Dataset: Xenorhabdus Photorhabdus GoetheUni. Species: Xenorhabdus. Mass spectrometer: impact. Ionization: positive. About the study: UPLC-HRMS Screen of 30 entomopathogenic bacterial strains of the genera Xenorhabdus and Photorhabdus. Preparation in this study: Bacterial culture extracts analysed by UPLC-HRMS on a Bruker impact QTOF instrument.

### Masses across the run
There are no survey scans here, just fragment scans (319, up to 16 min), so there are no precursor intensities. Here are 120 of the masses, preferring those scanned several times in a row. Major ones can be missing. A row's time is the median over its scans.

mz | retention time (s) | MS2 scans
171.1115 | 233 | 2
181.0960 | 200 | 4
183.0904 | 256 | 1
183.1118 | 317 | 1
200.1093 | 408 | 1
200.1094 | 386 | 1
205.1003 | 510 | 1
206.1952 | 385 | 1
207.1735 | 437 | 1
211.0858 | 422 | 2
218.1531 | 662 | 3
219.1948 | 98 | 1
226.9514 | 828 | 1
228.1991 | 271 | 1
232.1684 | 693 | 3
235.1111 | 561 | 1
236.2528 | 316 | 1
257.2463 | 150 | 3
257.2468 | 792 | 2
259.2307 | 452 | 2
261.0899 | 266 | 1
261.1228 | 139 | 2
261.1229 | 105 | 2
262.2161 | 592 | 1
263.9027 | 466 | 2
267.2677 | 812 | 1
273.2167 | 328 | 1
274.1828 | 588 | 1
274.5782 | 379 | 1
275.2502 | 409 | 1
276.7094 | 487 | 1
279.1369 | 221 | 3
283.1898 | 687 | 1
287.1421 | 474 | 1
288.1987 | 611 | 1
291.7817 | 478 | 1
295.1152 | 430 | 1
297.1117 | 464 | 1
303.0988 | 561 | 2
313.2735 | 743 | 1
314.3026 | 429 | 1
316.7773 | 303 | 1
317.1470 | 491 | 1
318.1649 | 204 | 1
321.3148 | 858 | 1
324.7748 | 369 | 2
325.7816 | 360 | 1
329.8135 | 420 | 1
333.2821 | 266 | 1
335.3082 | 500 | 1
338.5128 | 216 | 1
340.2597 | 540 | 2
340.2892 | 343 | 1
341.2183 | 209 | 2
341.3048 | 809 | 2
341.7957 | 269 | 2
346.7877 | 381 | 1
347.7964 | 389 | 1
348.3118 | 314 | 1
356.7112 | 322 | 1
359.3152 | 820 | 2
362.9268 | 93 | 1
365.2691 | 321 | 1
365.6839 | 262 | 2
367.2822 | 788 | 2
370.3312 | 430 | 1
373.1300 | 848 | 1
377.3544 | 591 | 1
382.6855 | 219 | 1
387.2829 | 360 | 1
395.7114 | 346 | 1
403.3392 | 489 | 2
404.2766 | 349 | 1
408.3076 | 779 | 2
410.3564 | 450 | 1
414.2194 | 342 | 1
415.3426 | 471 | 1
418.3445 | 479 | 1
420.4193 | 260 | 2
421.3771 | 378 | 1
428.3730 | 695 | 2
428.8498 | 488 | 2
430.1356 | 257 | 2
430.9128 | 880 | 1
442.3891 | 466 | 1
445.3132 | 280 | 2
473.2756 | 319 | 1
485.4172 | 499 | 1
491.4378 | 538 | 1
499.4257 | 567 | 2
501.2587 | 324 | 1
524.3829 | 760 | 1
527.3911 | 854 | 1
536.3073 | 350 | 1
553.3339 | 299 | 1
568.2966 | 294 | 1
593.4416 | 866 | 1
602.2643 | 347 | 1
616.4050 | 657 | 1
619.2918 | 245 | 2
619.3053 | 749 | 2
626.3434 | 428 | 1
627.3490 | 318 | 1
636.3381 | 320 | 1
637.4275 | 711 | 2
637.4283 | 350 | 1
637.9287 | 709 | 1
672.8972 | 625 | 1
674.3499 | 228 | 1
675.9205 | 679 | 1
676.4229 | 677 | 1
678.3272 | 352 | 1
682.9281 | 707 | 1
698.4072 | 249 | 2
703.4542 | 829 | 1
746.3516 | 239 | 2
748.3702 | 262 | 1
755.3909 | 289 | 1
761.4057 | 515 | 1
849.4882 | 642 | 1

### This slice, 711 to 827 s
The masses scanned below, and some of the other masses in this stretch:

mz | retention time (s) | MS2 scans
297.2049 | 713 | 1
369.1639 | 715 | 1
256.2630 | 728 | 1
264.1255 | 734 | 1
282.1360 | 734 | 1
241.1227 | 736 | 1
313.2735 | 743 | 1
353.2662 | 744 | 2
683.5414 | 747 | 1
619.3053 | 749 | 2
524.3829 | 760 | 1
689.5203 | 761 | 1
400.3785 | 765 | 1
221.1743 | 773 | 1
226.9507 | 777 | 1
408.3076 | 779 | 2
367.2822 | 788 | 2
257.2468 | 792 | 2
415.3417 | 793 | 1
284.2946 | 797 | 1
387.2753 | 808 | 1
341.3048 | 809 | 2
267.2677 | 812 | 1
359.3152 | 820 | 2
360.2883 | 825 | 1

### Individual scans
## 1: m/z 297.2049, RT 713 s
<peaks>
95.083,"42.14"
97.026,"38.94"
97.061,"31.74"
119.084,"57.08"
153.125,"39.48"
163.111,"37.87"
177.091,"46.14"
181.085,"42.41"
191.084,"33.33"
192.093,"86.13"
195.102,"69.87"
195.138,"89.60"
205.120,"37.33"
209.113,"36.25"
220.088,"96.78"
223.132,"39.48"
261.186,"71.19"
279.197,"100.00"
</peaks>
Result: Fragment formulas: 195.138 C12H19O2+, 195.102 C11H15O3+, 181.085 C10H13O3+, 119.084 C9H11+. Ion formula probably C17H29O4+.
Ranked candidates for C17H28O4 [M+H]+:
- CCC1OC2OC3(C)CCC4C(C)CCC(C1C)C24OO3 0.22
- CCCCC12CCC3C(C)CCC4CCOC(O1)C43OO2 0.15
- CC(C)CC12CCC3C(C)CCC4CCOC(O1)C43OO2 0.06
- not listed 0.57

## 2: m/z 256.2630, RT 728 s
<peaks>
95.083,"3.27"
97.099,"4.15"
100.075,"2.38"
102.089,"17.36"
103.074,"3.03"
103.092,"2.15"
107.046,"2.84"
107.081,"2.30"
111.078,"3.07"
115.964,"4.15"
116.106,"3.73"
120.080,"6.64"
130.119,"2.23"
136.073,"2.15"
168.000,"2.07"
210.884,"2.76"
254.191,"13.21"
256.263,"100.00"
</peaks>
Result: Fragments: 102.089 C5H12NO+, 97.099 C7H13+. Ion formula probably C16H34NO+.

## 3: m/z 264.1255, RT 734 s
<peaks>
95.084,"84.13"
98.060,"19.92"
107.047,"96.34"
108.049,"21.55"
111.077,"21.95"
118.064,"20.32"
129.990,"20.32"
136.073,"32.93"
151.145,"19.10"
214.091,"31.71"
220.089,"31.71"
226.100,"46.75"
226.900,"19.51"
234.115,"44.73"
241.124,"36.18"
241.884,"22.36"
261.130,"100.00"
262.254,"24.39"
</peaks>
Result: Mass differences fit CH2O to 234.115. Formula: undetermined. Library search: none.

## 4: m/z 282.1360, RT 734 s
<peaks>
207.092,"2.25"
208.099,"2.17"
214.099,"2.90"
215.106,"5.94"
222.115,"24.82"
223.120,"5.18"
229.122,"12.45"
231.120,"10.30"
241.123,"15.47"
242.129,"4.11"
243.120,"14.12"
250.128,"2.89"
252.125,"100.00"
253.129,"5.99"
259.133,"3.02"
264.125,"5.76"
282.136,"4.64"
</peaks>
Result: Mass differences fit CH2O to 252.125, C2H4O2 to 222.115. Formula candidates: C14H21ClN3O+, score 0.32. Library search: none.

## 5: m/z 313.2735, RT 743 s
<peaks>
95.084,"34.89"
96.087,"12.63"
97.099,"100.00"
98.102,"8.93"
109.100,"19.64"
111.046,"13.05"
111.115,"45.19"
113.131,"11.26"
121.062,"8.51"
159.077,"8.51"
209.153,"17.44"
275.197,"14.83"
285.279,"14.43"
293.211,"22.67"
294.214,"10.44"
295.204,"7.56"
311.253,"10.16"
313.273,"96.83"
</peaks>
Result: Mass differences fit CO to 285.279. Assigned ions: 285.279 C18H37O2+, 113.131 C8H17+, 111.115 C8H15+, 109.100 C8H13+, 97.099 C7H13+, 95.084 C7H11+. Ion formula probably C19H37O3+.

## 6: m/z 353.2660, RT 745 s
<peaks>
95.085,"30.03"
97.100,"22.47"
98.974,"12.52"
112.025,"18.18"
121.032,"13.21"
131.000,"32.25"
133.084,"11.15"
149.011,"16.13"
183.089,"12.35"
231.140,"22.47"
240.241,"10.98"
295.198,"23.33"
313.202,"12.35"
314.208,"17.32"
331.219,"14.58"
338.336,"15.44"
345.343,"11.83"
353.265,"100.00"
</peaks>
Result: Ion formula probably C19H38NaO4+. This ion alone may not settle the call. Some main peaks are unassigned, so the spectrum may be mixed.

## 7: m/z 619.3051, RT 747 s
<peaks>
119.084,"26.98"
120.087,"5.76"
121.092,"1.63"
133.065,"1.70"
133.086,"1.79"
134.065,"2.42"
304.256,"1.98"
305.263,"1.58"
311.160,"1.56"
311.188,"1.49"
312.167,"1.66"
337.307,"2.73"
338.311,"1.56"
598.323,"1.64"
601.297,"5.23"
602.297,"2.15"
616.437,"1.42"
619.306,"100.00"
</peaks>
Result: Mass differences fit H2O to 601.297. Formula candidates: C35H41F2N4O4+, score 0.84. If right, neutral C35H40F2N4O4, [M+H]+. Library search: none.

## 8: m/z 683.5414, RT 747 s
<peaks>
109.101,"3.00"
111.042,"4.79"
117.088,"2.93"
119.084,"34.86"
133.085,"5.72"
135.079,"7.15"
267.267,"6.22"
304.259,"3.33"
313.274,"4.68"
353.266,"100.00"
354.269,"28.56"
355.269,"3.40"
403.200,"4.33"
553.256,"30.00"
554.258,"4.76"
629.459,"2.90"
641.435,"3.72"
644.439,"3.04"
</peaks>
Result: Composition C38H76NaO8+; not identified further. This scan alone may not settle the call.

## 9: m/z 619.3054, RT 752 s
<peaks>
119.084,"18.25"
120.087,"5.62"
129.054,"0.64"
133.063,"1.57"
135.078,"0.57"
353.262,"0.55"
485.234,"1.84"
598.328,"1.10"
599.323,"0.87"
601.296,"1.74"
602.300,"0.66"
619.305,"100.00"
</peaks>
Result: Formula: undetermined. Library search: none.

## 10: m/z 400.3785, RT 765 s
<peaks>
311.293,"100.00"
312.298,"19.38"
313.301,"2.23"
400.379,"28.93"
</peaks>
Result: [M]+ of C24H50NO3; a weak lead is 2-hydroxyethyl-dimethyl-(2-octadecanoyloxyethyl)azanium, CCCCCCCCCCCCCCCCCC(=O)OCC[N+](C)(C)CCO or something close to it.

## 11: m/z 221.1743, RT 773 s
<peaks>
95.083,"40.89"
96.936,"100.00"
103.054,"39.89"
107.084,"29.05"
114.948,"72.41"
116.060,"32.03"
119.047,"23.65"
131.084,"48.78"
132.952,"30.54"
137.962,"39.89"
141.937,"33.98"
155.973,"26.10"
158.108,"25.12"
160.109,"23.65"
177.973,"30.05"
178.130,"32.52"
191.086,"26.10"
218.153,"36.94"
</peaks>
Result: Formula: undetermined. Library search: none.

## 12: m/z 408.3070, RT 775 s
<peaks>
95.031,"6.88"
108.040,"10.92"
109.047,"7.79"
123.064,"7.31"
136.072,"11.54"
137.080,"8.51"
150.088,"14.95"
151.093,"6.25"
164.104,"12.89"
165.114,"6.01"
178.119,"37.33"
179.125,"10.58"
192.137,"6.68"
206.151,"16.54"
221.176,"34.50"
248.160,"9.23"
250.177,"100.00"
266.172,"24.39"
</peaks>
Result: Formula candidates: C24H42NO4+, score 0.81. If right, neutral C24H41NO4, [M+H]+. Under C24H42NO4+: fragment formulas: 266.172 C15H24NO3+, 250.177 C15H24NO2+, 206.151 C13H20NO+. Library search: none.

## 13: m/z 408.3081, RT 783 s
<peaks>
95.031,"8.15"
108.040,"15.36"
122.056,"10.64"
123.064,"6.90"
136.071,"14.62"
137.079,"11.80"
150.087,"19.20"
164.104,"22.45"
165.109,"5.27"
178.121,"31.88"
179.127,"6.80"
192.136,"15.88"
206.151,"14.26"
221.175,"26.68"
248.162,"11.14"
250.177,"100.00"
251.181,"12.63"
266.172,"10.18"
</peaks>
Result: Formula candidates: C24H42NO4+, score 0.86. If right, neutral C24H41NO4, [M+H]+. Under C24H42NO4+: fragments: 250.177 C15H24NO2+, 178.121 C11H16NO+. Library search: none.

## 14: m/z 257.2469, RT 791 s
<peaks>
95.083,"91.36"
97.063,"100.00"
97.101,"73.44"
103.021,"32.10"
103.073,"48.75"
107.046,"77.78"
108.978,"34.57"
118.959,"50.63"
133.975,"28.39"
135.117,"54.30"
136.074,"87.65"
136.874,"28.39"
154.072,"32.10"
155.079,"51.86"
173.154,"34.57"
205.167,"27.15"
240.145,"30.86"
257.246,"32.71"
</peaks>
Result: By mass alone: 173.154 C10H21O2+, 97.101 C7H13+. Formula: undetermined. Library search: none.

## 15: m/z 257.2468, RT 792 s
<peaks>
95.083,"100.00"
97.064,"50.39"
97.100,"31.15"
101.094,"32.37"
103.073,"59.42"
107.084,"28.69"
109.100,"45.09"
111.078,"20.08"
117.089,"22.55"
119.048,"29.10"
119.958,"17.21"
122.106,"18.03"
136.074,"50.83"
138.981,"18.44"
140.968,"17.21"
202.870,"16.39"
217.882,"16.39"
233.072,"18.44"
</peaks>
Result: Ion formula probably C16H33O2+.

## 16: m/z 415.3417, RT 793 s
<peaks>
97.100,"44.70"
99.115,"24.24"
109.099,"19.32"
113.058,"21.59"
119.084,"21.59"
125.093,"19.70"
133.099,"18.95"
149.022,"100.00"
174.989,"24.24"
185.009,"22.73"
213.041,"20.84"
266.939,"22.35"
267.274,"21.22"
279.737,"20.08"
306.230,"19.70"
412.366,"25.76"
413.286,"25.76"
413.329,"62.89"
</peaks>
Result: Ion formula probably C24H47O5+. This scan alone may not settle the call.

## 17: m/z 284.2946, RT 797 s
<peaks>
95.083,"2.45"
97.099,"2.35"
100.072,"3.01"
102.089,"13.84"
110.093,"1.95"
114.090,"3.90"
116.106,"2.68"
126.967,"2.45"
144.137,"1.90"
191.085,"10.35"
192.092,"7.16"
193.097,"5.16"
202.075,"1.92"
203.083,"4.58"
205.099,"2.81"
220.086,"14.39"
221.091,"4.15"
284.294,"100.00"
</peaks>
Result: Peaks explained: 116.106 C6H14NO+, 114.090 C6H12NO+, 102.089 C5H12NO+, 95.083 C7H11+. Likely formula C18H37NO ([M+H]+, ion C18H38NO+).

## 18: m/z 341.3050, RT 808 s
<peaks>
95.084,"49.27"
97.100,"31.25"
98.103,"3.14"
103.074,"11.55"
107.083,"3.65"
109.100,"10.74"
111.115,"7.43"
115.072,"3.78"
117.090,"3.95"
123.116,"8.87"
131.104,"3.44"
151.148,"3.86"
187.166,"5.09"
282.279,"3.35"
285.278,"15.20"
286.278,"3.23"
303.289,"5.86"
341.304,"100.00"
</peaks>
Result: Fragments: 285.278 C18H37O2+, 103.074 C5H11O2+, 97.100 C7H13+, 95.084 C7H11+. Likely the lipid MG 18:0 (C21H42O4, [M+H-H2O]+).

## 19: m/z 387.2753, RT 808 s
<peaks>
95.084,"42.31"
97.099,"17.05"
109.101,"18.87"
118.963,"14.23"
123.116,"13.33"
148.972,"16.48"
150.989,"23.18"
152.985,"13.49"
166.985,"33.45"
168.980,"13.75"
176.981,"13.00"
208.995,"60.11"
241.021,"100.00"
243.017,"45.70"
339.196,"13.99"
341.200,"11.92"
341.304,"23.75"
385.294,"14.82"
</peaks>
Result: By mass alone: 109.101 C8H13+, 97.099 C7H13+. Formula: undetermined. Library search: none.

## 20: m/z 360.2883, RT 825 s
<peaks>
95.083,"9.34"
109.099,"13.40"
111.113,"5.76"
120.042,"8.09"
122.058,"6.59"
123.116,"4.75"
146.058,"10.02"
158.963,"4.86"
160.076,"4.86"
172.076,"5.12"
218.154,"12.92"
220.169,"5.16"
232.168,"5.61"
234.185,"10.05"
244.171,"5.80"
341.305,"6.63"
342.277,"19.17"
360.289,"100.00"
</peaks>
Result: Peaks explained: 342.277 C23H36NO+, 109.099 C8H13+. Ion formula probably C23H38NO2+.

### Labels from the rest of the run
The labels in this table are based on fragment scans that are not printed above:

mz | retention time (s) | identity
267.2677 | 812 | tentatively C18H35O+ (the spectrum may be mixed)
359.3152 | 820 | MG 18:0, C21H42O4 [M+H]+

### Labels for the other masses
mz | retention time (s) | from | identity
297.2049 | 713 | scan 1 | tentatively C17H29O4+
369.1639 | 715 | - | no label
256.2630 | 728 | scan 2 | tentatively C16H34NO+
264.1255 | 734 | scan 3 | no label
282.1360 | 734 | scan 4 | no label
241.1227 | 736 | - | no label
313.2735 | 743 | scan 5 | tentatively C19H37O3+
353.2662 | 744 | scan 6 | tentatively C19H38NaO4+ (the spectrum may be mixed)
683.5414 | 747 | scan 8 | probably C38H76NaO8+
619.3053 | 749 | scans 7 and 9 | no label
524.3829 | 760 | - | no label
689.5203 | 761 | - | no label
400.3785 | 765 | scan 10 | tentatively 2-hydroxyethyl-dimethyl-(2-octadecanoyloxyethyl)azanium or an isomer, C24H50NO3 [M]+, usually a lab contaminant
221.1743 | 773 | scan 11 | no label
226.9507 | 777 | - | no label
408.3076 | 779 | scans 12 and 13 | no label
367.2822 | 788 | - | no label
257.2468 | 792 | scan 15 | tentatively C16H33O2+
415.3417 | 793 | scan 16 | tentatively C24H47O5+
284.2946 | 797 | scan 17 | probably C18H37NO [M+H]+
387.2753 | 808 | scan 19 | no label
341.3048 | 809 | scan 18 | likely MG 18:0, C21H42O4 [M+H-H2O]+
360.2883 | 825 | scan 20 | tentatively C23H38NO2+